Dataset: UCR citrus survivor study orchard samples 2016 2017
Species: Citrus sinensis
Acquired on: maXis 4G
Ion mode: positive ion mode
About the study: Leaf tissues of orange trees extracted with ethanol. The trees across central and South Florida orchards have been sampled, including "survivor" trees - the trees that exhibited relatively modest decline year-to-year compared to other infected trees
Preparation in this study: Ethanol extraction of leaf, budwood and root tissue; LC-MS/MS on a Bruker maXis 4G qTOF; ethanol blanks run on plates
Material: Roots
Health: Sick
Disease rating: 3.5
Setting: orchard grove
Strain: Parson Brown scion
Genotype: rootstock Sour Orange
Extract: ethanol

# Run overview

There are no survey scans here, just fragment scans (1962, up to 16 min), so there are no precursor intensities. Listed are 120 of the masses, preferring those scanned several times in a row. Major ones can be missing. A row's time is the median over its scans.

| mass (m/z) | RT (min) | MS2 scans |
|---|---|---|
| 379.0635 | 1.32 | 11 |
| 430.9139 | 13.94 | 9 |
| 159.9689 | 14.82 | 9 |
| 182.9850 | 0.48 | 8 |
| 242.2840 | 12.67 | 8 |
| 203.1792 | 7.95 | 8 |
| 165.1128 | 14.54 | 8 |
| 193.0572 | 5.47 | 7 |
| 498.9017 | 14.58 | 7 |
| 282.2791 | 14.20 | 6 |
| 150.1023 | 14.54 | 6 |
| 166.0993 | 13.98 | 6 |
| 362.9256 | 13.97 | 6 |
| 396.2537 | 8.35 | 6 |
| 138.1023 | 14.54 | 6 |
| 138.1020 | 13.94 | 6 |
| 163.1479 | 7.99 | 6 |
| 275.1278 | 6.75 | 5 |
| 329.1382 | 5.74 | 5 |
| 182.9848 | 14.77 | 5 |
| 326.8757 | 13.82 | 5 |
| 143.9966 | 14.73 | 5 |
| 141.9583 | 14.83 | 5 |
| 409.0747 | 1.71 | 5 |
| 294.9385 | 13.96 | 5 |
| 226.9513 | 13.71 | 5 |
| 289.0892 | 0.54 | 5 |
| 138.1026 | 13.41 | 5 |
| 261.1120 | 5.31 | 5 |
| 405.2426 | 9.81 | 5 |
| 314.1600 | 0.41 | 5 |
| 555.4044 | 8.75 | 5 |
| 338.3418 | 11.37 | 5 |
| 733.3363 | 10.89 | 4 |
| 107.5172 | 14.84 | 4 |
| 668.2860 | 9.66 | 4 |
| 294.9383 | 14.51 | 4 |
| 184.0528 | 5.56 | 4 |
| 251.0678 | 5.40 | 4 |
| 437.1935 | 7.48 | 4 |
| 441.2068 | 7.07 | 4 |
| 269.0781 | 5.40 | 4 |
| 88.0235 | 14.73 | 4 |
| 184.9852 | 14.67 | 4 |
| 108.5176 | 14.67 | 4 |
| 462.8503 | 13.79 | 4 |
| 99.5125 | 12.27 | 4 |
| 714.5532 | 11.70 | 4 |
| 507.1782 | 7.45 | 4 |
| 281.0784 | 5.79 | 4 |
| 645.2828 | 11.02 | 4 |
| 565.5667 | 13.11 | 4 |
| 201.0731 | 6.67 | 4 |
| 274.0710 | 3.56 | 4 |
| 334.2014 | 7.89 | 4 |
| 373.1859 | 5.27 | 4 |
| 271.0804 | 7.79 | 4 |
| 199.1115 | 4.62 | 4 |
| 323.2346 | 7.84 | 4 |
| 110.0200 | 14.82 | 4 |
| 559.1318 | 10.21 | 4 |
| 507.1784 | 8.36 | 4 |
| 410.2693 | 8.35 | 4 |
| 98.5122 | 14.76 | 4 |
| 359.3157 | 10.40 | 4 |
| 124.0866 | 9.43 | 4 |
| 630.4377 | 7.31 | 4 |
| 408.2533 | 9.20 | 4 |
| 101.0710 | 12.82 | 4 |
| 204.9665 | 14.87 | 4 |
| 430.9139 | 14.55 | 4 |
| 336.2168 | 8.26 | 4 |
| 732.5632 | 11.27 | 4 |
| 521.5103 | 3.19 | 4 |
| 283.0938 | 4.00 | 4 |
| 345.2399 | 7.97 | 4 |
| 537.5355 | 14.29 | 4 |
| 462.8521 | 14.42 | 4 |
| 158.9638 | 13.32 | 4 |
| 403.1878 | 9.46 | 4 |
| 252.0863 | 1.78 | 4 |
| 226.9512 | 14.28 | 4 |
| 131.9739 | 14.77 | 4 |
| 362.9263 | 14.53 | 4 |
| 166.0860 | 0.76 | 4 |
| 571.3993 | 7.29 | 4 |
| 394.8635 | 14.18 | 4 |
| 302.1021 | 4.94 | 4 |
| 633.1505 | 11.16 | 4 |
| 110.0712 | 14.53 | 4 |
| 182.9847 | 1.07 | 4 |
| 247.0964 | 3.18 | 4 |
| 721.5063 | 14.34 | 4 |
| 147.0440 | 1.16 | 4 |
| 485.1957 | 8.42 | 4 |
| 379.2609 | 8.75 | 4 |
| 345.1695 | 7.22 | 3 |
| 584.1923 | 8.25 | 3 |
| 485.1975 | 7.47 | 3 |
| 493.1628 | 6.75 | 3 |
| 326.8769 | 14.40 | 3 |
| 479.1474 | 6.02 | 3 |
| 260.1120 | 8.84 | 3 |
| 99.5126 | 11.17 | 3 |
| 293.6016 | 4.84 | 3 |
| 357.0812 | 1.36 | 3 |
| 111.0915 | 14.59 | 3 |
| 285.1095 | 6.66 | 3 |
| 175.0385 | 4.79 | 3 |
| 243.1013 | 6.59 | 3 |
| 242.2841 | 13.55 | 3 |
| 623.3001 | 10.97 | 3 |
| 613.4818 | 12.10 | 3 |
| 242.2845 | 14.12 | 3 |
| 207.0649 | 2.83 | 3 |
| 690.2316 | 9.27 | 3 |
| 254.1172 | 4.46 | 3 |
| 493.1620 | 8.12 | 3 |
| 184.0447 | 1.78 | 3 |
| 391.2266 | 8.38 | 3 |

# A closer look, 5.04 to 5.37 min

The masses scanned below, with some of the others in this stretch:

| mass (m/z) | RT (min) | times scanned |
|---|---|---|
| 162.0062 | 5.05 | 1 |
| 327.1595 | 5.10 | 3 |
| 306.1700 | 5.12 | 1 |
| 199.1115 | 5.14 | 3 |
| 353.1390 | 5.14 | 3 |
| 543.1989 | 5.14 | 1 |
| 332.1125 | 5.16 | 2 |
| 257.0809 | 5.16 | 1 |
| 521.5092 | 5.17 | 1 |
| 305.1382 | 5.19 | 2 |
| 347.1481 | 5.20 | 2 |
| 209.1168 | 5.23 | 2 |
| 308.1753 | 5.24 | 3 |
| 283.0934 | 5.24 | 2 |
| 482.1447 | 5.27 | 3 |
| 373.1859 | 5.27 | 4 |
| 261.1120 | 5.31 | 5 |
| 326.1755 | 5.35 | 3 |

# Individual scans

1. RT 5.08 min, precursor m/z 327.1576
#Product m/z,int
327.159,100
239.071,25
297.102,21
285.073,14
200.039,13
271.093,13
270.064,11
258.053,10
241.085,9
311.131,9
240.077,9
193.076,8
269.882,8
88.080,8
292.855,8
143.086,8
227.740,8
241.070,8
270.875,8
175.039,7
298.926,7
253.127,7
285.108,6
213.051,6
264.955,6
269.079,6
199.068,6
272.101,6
The ion is C20H23O4+. A better scan would help confirm this.

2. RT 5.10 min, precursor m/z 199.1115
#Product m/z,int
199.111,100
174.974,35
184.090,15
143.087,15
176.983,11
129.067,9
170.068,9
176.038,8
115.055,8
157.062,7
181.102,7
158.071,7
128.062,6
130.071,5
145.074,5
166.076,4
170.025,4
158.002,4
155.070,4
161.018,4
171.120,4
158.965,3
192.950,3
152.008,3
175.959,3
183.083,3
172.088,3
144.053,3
Best ion formula, uncertain: C14H15O+.

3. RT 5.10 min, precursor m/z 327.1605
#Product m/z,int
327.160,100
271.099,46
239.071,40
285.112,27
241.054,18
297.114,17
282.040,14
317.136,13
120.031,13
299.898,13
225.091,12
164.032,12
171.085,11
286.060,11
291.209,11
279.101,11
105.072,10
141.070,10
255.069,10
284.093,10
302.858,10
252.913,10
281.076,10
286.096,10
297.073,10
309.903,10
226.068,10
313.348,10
The ion is C20H23O4+. A better scan would help confirm this.

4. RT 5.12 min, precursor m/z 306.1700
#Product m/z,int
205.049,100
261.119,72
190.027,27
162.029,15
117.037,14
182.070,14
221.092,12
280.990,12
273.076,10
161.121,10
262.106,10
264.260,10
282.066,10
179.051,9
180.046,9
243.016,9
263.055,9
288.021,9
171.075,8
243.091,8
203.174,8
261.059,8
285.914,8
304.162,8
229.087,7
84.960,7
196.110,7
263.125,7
Best ion formula, uncertain: C17H24NO4+. Some main peaks are unassigned, so the spectrum may be mixed.

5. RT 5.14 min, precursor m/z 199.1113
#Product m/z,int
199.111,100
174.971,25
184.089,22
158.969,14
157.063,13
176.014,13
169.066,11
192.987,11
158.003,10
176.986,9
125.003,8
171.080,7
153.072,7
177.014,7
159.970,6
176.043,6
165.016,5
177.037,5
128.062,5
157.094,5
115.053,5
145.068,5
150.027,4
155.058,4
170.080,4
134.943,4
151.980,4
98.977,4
Best ion formula, uncertain: C14H15O+.

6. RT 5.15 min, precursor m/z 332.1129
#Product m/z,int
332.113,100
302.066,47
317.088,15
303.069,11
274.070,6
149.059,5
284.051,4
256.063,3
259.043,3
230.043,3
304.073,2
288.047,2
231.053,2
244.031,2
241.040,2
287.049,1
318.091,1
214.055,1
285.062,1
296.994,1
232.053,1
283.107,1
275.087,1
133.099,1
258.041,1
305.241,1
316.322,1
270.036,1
Tentatively Citibrasine, COc1c(OC)c(OC)c2c(c1O)c(=O)c1cccc(O)c1n2C or a related isomer (C17H17NO6, [M+H]+). Class: Quinolines and derivatives.
Possible structures for C17H17NO6 [M+H]+ (probability):
  Citibrasine, COc1c(OC)c(OC)c2c(c1O)c(=O)c1cccc(O)c1n2C (18%)
  other (82%)
Peaks:
  149.059 C9H9O2+ (loss of C8H9NO4)
  230.043 C12H8NO4+ (loss of C5H10O2)
  274.070 C14H12NO5+ (loss of C3H6O)
  302.066 C15H12NO6+ (loss of C2H6)
  332.113 precursor

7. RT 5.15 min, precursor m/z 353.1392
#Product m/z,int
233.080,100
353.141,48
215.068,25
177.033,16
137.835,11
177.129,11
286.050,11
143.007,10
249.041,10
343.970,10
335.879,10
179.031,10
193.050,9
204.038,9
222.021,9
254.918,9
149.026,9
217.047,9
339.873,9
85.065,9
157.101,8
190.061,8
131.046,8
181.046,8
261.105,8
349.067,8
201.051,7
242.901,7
Likely formula C21H20O5 ([M+H]+, ion C21H21O5+).
Peaks:
  85.065 C5H9O+
  157.101 C12H13+ (loss of C9H8O5)
  193.050 C10H9O4+ (loss of C11H12O)
  233.080 C13H13O4+ (loss of C8H8O)
  353.141 precursor

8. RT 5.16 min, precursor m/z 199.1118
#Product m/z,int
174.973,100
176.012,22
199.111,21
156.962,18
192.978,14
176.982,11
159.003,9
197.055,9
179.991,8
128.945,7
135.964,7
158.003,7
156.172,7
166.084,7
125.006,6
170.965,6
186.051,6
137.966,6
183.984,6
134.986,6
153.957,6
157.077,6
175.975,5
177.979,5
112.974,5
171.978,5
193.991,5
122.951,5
The ion is C14H15O+. A better scan would help confirm this. Some main peaks are unassigned, so the spectrum may be mixed.

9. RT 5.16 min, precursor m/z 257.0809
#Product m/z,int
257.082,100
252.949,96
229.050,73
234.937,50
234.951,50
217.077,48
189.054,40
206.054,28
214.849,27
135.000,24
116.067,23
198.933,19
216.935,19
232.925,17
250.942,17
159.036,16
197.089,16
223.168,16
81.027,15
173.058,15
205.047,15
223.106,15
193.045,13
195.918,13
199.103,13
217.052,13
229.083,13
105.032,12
Best ion formula, uncertain: C15H13O4+. A better scan would help confirm this. Some main peaks are unassigned, so the spectrum may be mixed.

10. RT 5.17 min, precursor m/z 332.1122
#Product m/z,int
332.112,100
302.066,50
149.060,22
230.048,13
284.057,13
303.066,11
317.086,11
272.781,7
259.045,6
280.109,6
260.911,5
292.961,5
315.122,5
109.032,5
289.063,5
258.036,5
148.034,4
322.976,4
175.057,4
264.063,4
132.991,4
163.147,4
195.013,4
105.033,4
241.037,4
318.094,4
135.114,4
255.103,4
Best ion formula, uncertain: C17H18NO6+.
Possible structures for C17H17NO6 [M+H]+ (probability):
  Citibrasine, COc1c(OC)c(OC)c2c(c1O)c(=O)c1cccc(O)c1n2C (29%)
  Atalafoline, COc1ccc2c(=O)c3c(O)c(OC)c(O)cc3n(C)c2c1OC (5%)
  other (66%)
Peaks:
  105.033 C7H5O+
  149.060 C9H9O2+ (loss of C8H9NO4)
  255.103 C16H15O3+ (loss of CH3NO3)
  264.063 C16H10NO3+
  284.057 C15H10NO5+
  302.066 C15H12NO6+ (loss of C2H6)
  318.094 C16H16NO6+ (loss of CH2)
  332.112 precursor

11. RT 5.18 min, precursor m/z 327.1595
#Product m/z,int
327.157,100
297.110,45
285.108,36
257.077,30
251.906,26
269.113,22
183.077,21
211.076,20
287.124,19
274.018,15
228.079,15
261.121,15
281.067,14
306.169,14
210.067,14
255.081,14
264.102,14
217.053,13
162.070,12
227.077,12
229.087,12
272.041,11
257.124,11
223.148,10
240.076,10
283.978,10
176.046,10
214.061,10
Likely formula C20H22O4 ([M+H]+, ion C20H23O4+). Some main peaks are unassigned, so the spectrum may be mixed.

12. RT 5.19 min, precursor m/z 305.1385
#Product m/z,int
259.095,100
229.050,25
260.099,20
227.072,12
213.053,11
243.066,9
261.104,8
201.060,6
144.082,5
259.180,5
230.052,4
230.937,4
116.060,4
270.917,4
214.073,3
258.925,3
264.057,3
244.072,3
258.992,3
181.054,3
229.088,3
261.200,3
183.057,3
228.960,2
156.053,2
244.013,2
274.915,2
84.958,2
Likely formula C17H20O5 ([M+H]+, ion C17H21O5+).
Peaks:
  227.072 C14H11O3+
  243.066 C14H11O4+
  259.095 C15H15O4+ (loss of C2H6O)

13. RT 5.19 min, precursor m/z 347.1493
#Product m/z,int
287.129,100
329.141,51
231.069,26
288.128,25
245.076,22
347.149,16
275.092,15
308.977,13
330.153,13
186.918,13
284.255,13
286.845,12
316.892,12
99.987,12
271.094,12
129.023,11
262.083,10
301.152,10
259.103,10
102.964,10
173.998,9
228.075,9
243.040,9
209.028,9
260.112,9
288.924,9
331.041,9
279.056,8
Best ion formula, uncertain: C19H23O6+. A better scan would help confirm this.

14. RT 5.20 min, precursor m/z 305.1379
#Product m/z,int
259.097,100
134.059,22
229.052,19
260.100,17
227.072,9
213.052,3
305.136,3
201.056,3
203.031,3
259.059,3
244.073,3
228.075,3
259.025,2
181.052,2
Likely formula C17H20O5 ([M+H]+, ion C17H21O5+). Class: Coumarins and derivatives.
Peaks:
  259.097 C15H15O4+ (loss of C2H6O)
  305.136 precursor

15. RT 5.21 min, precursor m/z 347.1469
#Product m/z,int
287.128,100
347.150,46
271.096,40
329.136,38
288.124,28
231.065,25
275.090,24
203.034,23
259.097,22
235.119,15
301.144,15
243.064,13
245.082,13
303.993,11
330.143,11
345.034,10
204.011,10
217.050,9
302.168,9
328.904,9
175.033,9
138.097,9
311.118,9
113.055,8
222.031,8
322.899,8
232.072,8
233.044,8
Best ion formula, uncertain: C19H23O6+. A better scan would help confirm this.
Peaks:
  203.034 C11H7O4+ (loss of C8H16O2)
  217.050 C12H9O4+ (loss of C7H14O2)
  231.065 C13H11O4+ (loss of C6H12O2)
  233.044 C12H9O5+ (loss of C7H14O)
  243.064 C14H11O4+ (loss of C5H12O2)
  245.082 C14H13O4+ (loss of C5H10O2)
  259.097 C15H15O4+ (loss of C4H8O2)
  271.096 C16H15O4+ (loss of C3H8O2)
  275.090 C15H15O5+ (loss of C4H8O)
  287.128 C17H19O4+ (loss of C2H4O2)
  301.144 C18H21O4+ (loss of CH2O2)
  329.136 C19H21O5+ (loss of H2O)
  347.150 precursor

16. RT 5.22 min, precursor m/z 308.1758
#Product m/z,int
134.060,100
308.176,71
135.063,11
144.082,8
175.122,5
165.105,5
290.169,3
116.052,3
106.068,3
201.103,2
[M+H]+ of C19H21N3O, probably Evodiamide, CNc1ccccc1C(=O)N(C)CCc1c[nH]c2ccccc12.
Possible structures for C19H21N3O [M+H]+ (probability):
  Evodiamide, CNc1ccccc1C(=O)N(C)CCc1c[nH]c2ccccc12 (74%)
  other (26%)
Peaks:
  134.060 C8H8NO+ (piece *C(=O)c1ccccc1NC)
  144.082 C10H10N+ (piece *CCc1c[nH]c2ccccc12)
  175.122 C11H15N2+ (piece *N(C)CCc1c[nH]c2ccccc12)
  308.176 precursor

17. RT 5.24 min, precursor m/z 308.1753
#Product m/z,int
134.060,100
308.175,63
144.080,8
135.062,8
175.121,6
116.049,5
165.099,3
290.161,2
[M+H]+ of C19H21N3O, probably Evodiamide, CNc1ccccc1C(=O)N(C)CCc1c[nH]c2ccccc12.
Possible structures for C19H21N3O [M+H]+ (probability):
  Evodiamide, CNc1ccccc1C(=O)N(C)CCc1c[nH]c2ccccc12 (74%)
  other (26%)
Peaks:
  116.049 C8H6N+ (piece *c1c[nH]c2ccccc12)
  134.060 C8H8NO+ (piece *C(=O)c1ccccc1NC)
  144.080 C10H10N+ (piece *CCc1c[nH]c2ccccc12)
  308.175 precursor

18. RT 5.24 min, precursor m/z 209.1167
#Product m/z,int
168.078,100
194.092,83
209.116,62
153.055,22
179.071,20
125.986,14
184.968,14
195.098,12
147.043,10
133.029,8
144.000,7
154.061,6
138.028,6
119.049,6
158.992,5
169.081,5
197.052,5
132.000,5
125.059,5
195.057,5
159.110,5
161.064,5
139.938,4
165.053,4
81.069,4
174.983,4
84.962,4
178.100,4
The ion is C12H17O3+. Class: Phenol ethers.
Peaks:
  81.069 C6H9+ (loss of C6H8O3)
  119.049 C8H7O+ (loss of C4H10O2)
  125.059 C7H9O2+ (loss of C5H8O)
  147.043 C9H7O2+
  153.055 C8H9O3+ (loss of C4H8)
  179.071 C10H11O3+ (loss of C2H6)
  209.116 precursor

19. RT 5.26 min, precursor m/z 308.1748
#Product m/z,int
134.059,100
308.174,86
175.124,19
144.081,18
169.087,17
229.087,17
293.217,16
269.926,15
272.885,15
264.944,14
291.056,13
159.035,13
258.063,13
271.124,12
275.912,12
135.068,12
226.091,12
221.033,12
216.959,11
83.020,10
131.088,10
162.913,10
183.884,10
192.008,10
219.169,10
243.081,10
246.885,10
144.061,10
Best ion formula, uncertain: C19H22N3O+.

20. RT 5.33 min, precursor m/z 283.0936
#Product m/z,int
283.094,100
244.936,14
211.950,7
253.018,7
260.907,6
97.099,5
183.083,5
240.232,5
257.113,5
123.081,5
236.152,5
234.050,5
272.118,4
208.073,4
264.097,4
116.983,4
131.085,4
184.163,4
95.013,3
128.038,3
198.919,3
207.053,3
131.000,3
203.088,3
Best ion formula, uncertain: C15H16NaO4+. Another ion of the same compound would help confirm this.

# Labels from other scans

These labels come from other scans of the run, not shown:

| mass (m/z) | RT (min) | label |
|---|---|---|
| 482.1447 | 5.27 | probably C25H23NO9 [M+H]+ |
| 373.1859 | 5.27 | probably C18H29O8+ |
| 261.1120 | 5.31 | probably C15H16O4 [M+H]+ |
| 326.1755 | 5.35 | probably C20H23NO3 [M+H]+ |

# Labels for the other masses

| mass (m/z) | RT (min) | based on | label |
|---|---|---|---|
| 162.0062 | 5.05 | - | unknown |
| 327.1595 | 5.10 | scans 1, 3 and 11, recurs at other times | probably C20H22O4 [M+H]+ (the spectrum may be mixed) (perhaps background, or a peak's tail) |
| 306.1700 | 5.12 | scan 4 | tentatively C17H24NO4+ (the spectrum may be mixed) |
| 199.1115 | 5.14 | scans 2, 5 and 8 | tentatively C14H15O+ |
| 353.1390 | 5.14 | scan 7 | probably C21H20O5 [M+H]+ |
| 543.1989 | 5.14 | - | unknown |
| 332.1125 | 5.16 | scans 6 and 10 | tentatively Citibrasine or an isomer, C17H17NO6 [M+H]+ |
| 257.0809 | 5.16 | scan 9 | tentatively C15H13O4+ (the spectrum may be mixed) |
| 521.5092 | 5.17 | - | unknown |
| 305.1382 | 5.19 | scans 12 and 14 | probably C17H20O5 [M+H]+ |
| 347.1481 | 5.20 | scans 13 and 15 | tentatively C19H23O6+ |
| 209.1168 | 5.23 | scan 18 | C12H17O3+ |
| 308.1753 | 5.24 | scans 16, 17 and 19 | likely Evodiamide, C19H21N3O [M+H]+ |
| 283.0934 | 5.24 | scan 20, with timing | probably [M+Na]+ of the molecule that gives 261.1120 (C15H16O4) |

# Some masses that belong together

- At 5.31 min, 2 masses probably come from one molecule, C15H16O4: 261.1120 [M+H]+ and 283.0934 [M+Na]+.